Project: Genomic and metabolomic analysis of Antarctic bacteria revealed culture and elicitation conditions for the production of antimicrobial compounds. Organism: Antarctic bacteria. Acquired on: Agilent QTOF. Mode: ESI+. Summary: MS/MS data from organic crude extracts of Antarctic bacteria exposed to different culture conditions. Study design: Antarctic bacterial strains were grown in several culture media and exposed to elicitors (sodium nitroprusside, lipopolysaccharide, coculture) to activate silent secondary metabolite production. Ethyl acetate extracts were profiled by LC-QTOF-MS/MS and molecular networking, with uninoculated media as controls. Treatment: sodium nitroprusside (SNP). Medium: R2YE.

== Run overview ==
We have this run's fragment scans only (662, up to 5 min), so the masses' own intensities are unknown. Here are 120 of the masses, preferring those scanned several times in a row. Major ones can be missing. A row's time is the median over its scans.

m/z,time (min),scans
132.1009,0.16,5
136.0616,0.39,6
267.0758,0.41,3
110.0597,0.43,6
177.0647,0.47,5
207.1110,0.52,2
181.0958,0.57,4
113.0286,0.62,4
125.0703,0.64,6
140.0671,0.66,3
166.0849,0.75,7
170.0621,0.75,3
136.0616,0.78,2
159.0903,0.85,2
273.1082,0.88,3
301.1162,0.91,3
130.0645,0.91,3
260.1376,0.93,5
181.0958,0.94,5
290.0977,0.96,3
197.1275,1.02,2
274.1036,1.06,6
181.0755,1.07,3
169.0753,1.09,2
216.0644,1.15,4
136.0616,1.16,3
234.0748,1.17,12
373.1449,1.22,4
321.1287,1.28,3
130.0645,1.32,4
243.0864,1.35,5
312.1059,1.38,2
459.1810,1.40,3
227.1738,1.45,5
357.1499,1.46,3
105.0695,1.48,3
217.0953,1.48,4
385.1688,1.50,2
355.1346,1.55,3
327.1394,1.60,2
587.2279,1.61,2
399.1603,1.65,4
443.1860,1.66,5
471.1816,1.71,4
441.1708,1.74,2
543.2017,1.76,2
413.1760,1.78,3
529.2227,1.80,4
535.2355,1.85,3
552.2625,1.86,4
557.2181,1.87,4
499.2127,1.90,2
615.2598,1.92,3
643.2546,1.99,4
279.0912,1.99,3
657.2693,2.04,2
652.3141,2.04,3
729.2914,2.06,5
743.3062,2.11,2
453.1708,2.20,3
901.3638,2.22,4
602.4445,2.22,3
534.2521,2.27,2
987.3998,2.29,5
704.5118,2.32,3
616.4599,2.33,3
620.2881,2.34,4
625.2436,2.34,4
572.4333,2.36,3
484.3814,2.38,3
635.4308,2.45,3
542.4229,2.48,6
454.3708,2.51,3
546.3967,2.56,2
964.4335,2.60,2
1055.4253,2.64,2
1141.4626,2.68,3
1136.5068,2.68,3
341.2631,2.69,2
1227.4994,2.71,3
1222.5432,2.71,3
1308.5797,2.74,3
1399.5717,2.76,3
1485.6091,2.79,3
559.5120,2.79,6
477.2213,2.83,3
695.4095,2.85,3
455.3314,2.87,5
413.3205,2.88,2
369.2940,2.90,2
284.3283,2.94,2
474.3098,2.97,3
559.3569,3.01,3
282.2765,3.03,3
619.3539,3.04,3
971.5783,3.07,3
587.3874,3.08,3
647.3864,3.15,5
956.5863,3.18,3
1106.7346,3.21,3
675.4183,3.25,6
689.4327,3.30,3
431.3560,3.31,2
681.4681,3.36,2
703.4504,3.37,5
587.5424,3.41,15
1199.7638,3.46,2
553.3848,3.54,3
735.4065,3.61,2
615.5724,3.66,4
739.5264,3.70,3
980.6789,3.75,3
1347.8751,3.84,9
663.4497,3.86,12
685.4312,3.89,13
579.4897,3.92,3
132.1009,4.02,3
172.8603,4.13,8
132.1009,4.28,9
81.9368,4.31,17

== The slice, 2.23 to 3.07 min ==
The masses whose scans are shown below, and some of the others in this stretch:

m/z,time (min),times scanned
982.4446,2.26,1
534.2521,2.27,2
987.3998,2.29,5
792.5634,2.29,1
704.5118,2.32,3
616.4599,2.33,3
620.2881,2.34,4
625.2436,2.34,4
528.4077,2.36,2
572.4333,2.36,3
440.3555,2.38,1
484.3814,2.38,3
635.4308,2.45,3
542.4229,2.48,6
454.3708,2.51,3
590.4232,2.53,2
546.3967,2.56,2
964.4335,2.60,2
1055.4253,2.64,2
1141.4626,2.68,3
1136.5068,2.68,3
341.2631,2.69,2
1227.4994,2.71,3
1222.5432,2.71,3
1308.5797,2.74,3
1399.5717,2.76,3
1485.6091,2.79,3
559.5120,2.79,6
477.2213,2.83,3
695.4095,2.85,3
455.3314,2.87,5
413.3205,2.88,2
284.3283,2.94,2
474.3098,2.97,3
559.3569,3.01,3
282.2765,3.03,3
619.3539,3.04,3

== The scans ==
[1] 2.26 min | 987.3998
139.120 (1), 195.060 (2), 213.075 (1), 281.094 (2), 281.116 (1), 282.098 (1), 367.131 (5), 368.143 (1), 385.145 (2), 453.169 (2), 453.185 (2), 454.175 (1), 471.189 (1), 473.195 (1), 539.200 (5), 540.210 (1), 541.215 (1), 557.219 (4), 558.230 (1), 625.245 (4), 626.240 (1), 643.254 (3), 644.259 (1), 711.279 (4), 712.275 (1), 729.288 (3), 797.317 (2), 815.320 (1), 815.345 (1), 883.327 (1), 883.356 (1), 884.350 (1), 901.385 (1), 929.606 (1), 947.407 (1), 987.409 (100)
C44H68NaO23+; most likely C44H68O23 as [M+Na]+. No structure assigned. Confidence 0.93. Likely class: Carboxylic acids and derivatives.
Possible structures for C44H68O23 [M+Na]+ (probability):
CC(O)CC(=O)OC(C)CC(=O)OC(C)CC(=O)OC(C)CC(=O)OC(C)CC(=O)OC(C)CC(=O)OC(C)CC(=O)OC(C)CC(=O)OC(C)CC(=O)OC(C)CC(=O)OC(C)CC(=O)O (in silico) 0.20
not listed 0.80
Assigned peaks:
987.409 C44H68NaO23+ precursor
213.075 C10H13O5+

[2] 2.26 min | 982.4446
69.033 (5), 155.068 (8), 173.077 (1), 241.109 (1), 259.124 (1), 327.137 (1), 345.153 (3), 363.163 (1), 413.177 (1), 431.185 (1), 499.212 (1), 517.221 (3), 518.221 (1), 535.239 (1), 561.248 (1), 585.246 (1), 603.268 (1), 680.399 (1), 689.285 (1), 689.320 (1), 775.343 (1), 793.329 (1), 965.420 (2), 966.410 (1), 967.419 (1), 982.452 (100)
Elutes with scan 1, and the two masses fit one molecule, C44H68O23, as [M+Na]+ there and [M+NH4]+ here. The ion is then C44H72NO23+.
Possible structures for C44H68O23 [M+NH4]+ (probability):
CC(O)CC(=O)OC(C)CC(=O)OC(C)CC(=O)OC(C)CC(=O)OC(C)CC(=O)OC(C)CC(=O)OC(C)CC(=O)OC(C)CC(=O)OC(C)CC(=O)OC(C)CC(=O)OC(C)CC(=O)O (in silico) 0.15
not listed 0.85
Assigned peaks:
982.452 C44H72NO23+ precursor
966.410 C43H68NO23+ loss of CH4
965.420 C44H69O23+ loss of NH3
793.329 C32H57O22+
689.320 C29H53O18+
689.285 C28H49O19+
603.268 C28H43O14+
561.248 C26H41O13+
517.221 C31H33O7+
431.185 C27H27O5+
363.163 C16H27O9+
345.153 C16H25O8+
327.137 C23H19O2+
69.033 C4H5O+

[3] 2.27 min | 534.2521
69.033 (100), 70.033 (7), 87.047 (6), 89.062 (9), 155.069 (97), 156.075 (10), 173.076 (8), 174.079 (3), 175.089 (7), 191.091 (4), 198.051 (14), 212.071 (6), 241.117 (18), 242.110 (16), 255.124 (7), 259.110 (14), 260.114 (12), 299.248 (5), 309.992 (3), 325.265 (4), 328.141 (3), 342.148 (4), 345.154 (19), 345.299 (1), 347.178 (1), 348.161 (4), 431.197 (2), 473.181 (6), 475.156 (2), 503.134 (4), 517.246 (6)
C24H40NO12+; most likely C24H36O12 as [M+NH4]+. No structure assigned. This scan alone may not settle the call. Confidence 0.86.
Possible structures for C24H36O12 [M+NH4]+ (probability):
CC1CC(=O)OC(C)CC(=O)OC(C)CC(=O)OC(C)CC(=O)OC(C)CC(=O)OC(C)CC(=O)O1 0.43
not listed 0.57
Assigned peaks:
345.154 C16H25O8+
260.114 C11H18NO6+
259.110 C19H15O+
255.124 C13H19O5+
212.071 C13H10NO2+
191.091 C8H15O5+
155.069 C8H11O3+
69.033 C4H5O+

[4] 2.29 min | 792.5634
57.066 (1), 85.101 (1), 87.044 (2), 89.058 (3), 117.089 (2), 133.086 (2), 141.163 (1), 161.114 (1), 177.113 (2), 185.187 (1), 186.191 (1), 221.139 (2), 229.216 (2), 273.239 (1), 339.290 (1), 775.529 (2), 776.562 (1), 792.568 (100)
C38H82NO15+; most likely C38H78O15 as [M+NH4]+. No structure assigned. Confidence 0.88.
Possible structures for C38H78O15 [M+NH4]+ (probability):
CCCCCCCCCCOCCOCCOCCOCCOCCOCCOCCOCCOCCOCCOCCOCCOCCOCCO 0.49
not listed 0.51
Assigned peaks:
792.568 C38H82NO15+ precursor
339.290 C21H39O3+
273.239 C16H33O3+
229.216 C14H29O2+
221.139 C10H21O5+
177.113 C8H17O4+
141.163 C10H21+
133.086 C6H13O3+
87.044 C4H7O2+
85.101 C6H13+

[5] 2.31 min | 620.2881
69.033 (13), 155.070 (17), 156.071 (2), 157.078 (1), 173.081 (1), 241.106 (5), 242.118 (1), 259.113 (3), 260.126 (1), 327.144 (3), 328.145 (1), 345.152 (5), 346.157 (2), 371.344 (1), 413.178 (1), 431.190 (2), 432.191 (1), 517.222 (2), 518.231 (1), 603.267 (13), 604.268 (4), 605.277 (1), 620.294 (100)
Tentatively CC1CC(=O)OC(C)CC(=O)OC(C)CC(=O)OC(C)CC(=O)OC(C)CC(=O)OC(C)CC(=O)OC(C)CC(=O)O1 (C28H42O14, [M+NH4]+). Confidence 0.61.
Possible structures for C28H42O14 [M+NH4]+ (probability):
CC1CC(=O)OC(C)CC(=O)OC(C)CC(=O)OC(C)CC(=O)OC(C)CC(=O)OC(C)CC(=O)OC(C)CC(=O)O1 0.61
not listed 0.39
Assigned peaks:
620.294 C28H46NO14+ precursor
603.267 C28H43O14+ loss of NH3
517.222 C24H37O12+
431.190 C20H31O10+
413.178 C20H29O9+
345.152 C16H25O8+
327.144 C16H23O7+
259.113 C19H15O+
242.118 C15H16NO2+
241.106 C12H17O5+
173.081 C8H13O4+
155.070 C8H11O3+
69.033 C4H5O+

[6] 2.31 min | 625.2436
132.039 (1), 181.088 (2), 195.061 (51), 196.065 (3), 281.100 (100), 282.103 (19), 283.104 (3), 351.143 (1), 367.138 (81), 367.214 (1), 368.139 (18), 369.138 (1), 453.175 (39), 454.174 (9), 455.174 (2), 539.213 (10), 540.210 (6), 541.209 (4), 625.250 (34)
Elutes with scan 5, and together they fit one molecule, C28H42O14, as [M+NH4]+ there and [M+Na]+ here. Tentatively CC1CC(=O)OC(C)CC(=O)OC(C)CC(=O)OC(C)CC(=O)OC(C)CC(=O)OC(C)CC(=O)OC(C)CC(=O)O1 (C28H42O14, [M+Na]+). Confidence 0.59.
Possible structures for C28H42O14 [M+Na]+ (probability):
CC1CC(=O)OC(C)CC(=O)OC(C)CC(=O)OC(C)CC(=O)OC(C)CC(=O)OC(C)CC(=O)OC(C)CC(=O)O1 0.59
CCC1OC(=O)C(CC)OC(=O)C(CC)OC(=O)C(CC)OC(=O)C(CC)OC(=O)C(CC)OC(=O)C(CC)OC1=O 0.06
not listed 0.35
Assigned peaks:
625.250 C28H42NaO14+ precursor
195.061 C8H12NaO4+

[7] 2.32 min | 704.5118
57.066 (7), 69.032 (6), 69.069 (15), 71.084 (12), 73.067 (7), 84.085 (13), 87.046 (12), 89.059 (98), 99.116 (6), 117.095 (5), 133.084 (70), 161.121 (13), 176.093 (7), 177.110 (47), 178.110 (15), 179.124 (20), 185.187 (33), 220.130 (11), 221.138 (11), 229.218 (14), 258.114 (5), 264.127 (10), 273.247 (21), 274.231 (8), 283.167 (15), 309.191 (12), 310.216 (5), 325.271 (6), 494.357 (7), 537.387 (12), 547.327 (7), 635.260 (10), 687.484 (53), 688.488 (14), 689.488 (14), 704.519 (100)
C34H74NO13+; most likely C34H70O13 as [M+NH4]+. No structure assigned. Confidence 0.80.
Possible structures for C34H70O13 [M+NH4]+ (probability):
CCCCCCCCCCOCCOCCOCCOCCOCCOCCOCCOCCOCCOCCOCCOCCO 0.49
not listed 0.51
Assigned peaks:
704.519 C34H74NO13+ precursor
687.484 C34H71O13+ loss of NH3
547.327 C24H51O13+
325.271 C20H37O3+
310.216 C21H28NO+
309.191 C14H29O7+
283.167 C19H23O2+
229.218 C14H29O2+
221.138 C10H21O5+
177.110 C8H17O4+
99.116 C7H15+
89.059 C4H9O2+
71.084 C5H11+
69.069 C5H9+
69.032 C4H5O+

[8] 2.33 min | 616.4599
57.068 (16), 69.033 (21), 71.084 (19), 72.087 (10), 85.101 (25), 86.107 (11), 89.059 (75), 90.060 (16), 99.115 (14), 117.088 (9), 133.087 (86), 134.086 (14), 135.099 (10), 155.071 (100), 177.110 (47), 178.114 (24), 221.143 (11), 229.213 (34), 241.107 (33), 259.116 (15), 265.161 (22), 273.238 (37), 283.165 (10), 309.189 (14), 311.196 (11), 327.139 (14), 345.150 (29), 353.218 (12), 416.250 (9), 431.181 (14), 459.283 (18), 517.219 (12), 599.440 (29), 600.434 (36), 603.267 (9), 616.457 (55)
Best ion formula, uncertain: C30H66NO11+. This scan alone may not settle the call. Confidence 0.70.
Assigned peaks:
616.457 C30H66NO11+ precursor
600.434 C29H62NO11+ loss of CH4
599.440 C30H63O11+ loss of NH3
459.283 C20H43O11+
416.250 C17H38NO10+
311.196 C21H27O2+
309.189 C14H29O7+
265.161 C12H25O6+
259.116 C12H19O6+
241.107 C12H17O5+
229.213 C14H29O2+
177.110 C8H17O4+
155.071 C8H11O3+
133.087 C6H13O3+
99.115 C7H15+
89.059 C4H9O2+
85.101 C6H13+
71.084 C5H11+
69.033 C4H5O+
57.068 C4H9+

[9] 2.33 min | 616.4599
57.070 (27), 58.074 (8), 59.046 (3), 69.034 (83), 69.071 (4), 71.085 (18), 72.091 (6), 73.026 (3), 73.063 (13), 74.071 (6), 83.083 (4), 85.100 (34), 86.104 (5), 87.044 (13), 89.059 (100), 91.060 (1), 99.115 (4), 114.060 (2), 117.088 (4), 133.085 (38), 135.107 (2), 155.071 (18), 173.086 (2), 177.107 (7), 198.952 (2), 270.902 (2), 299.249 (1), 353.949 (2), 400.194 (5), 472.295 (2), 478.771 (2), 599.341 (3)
C30H66NO11+; most likely C30H62O11 as [M+NH4]+. No structure assigned. Confidence 0.94.
Possible structures for C30H62O11 [M+NH4]+ (probability):
CCCCCCCCCCOCCOCCOCCOCCOCCOCCOCCOCCOCCOCCO 0.48
CC(C)CCCCCCCOCCOCCOCCOCCOCCOCCOCCOCCOCCOCCO (in silico) 0.03
not listed 0.49
Assigned peaks:
155.071 C8H11O3+
133.085 C6H13O3+
99.115 C7H15+
89.059 C4H9O2+
87.044 C4H7O2+
85.100 C6H13+
71.085 C5H11+
69.071 C5H9+
69.034 C4H5O+
57.070 C4H9+

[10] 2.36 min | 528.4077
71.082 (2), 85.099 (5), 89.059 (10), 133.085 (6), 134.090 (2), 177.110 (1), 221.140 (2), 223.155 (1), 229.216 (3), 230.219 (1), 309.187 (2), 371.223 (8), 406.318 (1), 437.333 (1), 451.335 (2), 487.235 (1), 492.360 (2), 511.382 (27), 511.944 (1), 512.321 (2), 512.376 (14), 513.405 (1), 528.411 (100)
Best ion formula, uncertain: C26H58NO9+. Confidence 0.51.
Assigned peaks:
528.411 C26H58NO9+ precursor
512.376 C25H54NO9+ loss of CH4
511.382 C26H55O9+ loss of NH3
371.223 C16H35O9+
229.216 C14H29O2+
133.085 C6H13O3+
89.059 C4H9O2+
85.099 C6H13+

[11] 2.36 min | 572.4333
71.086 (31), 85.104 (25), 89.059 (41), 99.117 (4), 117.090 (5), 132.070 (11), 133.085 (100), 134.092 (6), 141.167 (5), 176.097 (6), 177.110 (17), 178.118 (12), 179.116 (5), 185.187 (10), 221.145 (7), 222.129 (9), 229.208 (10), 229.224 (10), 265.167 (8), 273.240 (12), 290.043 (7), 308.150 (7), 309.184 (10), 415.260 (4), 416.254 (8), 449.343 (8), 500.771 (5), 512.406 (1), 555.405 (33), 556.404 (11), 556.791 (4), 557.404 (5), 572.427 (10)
Tentatively CCCCCCCCCCOCCOCCOCCOCCOCCOCCOCCOCCOCCO or a related isomer (C28H58O10, [M+NH4]+). Confidence 0.50. Likely class: Organooxygen compounds.
Assigned peaks:
556.404 C27H58NO10+ loss of CH4
555.405 C28H59O10+ loss of NH3
273.240 C16H33O3+
222.129 C16H16N+
177.110 C8H17O4+
133.085 C6H13O3+
117.090 C6H13O2+
89.059 C4H9O2+
71.086 C5H11+

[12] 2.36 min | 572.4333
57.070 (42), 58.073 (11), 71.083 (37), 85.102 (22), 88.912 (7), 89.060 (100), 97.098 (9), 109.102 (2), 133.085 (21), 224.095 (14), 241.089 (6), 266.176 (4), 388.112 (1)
C28H62NO10+; most likely C28H58O10 as [M+NH4]+. No structure assigned. Confidence 0.95. Likely class: Organooxygen compounds.
Possible structures for C28H58O10 [M+NH4]+ (probability):
CCCCCCCCCCOCCOCCOCCOCCOCCOCCOCCOCCOCCO 0.53
CC(C)CCCCCCCOCCOCCOCCOCCOCCOCCOCCOCCOCCO 0.04
not listed 0.43
Assigned peaks:
266.176 C15H24NO3+
241.089 C8H17O8+
133.085 C6H13O3+
89.060 C4H9O2+
85.102 C6H13+
57.070 C4H9+

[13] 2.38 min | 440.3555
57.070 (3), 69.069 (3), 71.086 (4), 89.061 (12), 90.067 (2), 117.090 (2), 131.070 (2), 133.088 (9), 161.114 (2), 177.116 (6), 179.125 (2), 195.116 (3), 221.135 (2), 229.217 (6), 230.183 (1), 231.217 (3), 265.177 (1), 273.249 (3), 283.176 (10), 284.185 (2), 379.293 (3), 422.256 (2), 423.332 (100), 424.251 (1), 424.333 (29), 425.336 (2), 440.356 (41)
Tentatively CCCCCCCCCCOCCOCCOCCOCCOCCOCCO or a related isomer (C22H46O7, [M+NH4]+). Confidence 0.59.
Assigned peaks:
440.356 C22H50NO7+ precursor
423.332 C22H47O7+ loss of NH3
283.176 C12H27O7+
229.217 C14H29O2+
71.086 C5H11+

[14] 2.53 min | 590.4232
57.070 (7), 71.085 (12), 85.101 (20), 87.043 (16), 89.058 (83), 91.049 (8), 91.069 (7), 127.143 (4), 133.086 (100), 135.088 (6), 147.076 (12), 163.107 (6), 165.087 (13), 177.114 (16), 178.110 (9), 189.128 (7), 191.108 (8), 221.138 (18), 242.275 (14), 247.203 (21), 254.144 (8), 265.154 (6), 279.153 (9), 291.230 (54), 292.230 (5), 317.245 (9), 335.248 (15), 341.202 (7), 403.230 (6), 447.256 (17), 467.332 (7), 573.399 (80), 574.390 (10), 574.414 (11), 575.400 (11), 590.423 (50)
C31H60NO9+; most likely C31H56O9 as [M+NH4]+. No structure assigned. Confidence 0.73.
Possible structures for C31H56O9 [M+NH4]+ (probability):
CCCCCCC(C)(C)c1ccc(OCCOCCOCCOCCOCCOCCOCCOCCO)cc1 0.19
CCCCCCCCCc1ccc(OCCOCCOCCOCCOCCOCCOCCOCCO)cc1 0.18
not listed 0.63
Assigned peaks:
590.423 C31H60NO9+ precursor
574.390 C30H56NO9+ loss of CH4
573.399 C31H57O9+ loss of NH3
447.256 C22H39O9+
403.230 C20H35O8+
317.245 C21H33O2+
291.230 C19H31O2+
247.203 C17H27O+
191.108 C12H15O2+
189.128 C13H17O+
87.043 C4H7O2+
85.101 C6H13+
71.085 C5H11+
57.070 C4H9+

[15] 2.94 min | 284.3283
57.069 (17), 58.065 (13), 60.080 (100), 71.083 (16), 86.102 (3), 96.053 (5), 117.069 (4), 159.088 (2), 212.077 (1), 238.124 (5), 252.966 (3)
C19H42N+; most likely C19H42N as [M]+. No structure assigned. Confidence 0.98. Likely class: Organonitrogen compounds.
Possible structures for C19H42N [M]+ (probability):
cetrimonium, CCCCCCCCCCCCCCCC[N+](C)(C)C 0.17
not listed 0.83
Assigned peaks:
60.080 C3H10N+
58.065 C3H8N+
57.069 C4H9+

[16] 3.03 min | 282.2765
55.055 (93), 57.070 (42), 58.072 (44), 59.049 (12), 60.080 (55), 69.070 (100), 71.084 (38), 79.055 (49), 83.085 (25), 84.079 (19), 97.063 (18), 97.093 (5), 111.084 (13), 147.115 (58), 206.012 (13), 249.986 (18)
Composition C18H36NO+; not identified further. Confidence 0.90.
Assigned peaks:
147.115 C11H15+
97.063 C6H9O+
84.079 C5H10N+
83.085 C6H11+
79.055 C6H7+
71.084 C5H11+
69.070 C5H9+
60.080 C3H10N+
59.049 C3H7O+
57.070 C4H9+
55.055 C4H7+

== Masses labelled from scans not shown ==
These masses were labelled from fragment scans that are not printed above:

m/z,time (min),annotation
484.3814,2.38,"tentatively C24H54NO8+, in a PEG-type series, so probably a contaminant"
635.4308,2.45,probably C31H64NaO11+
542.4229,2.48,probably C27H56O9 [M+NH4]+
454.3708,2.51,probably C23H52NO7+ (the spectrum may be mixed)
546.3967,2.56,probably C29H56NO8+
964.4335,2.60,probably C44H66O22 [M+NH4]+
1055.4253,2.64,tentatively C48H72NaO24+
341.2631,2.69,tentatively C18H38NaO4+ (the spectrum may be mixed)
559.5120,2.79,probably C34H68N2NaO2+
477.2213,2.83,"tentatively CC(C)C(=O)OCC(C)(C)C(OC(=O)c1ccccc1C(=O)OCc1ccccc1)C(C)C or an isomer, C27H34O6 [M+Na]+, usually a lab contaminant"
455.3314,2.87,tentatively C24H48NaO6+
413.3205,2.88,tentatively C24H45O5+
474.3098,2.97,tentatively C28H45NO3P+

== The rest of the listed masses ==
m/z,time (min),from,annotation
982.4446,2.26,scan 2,probably C44H68O23 [M+NH4]+
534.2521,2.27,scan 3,probably C24H36O12 [M+NH4]+
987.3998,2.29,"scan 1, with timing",probably [M+Na]+ of the molecule that gives 982.4446 (C44H68O23)
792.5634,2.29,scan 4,probably C38H78O15 [M+NH4]+
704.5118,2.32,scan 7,probably C34H70O13 [M+NH4]+
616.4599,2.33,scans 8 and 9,"probably C30H62O11 [M+NH4]+, in a PEG-type series, so probably a contaminant"
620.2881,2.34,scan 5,"tentatively CC1CC(=O)OC(C)CC(=O)OC(C)CC(=O)OC(C)CC(=O)OC(C)CC(=O)OC(C)CC(=O)OC(C)CC(=O)O1, C28H42O14 [M+NH4]+, usually a lab contaminant"
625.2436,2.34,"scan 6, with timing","probably [M+Na]+ of the molecule that gives 620.2881 (C28H42O14), usually a lab contaminant"
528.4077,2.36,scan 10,"tentatively C26H58NO9+, in a PEG-type series, so probably a contaminant"
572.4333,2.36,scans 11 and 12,"tentatively CCCCCCCCCCOCCOCCOCCOCCOCCOCCOCCOCCOCCO or an isomer, C28H58O10 [M+NH4]+, usually a lab contaminant"
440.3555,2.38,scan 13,"tentatively CCCCCCCCCCOCCOCCOCCOCCOCCOCCO or an isomer, C22H46O7 [M+NH4]+, usually a lab contaminant"
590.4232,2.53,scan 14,probably C31H56O9 [M+NH4]+
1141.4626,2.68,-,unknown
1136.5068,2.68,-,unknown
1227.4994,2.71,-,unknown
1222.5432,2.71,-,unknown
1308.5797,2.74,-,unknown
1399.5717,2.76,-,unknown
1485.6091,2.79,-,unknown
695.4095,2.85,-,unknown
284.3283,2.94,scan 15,probably C19H42N [M]+
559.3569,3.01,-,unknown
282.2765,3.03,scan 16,C18H36NO+
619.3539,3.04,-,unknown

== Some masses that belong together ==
- At 2.26 min, 2 masses probably come from one molecule, C44H68O23: 982.4446 [M+NH4]+ and 987.3998 [M+Na]+.
- At 2.34 min, 2 masses probably come from one molecule, tentatively CC1CC(=O)OC(C)CC(=O)OC(C)CC(=O)OC(C)CC(=O)OC(C)CC(=O)OC(C)CC(=O)OC(C)CC(=O)O1 (C28H42O14), usually a lab contaminant: 620.2881 [M+NH4]+ and 625.2436 [M+Na]+.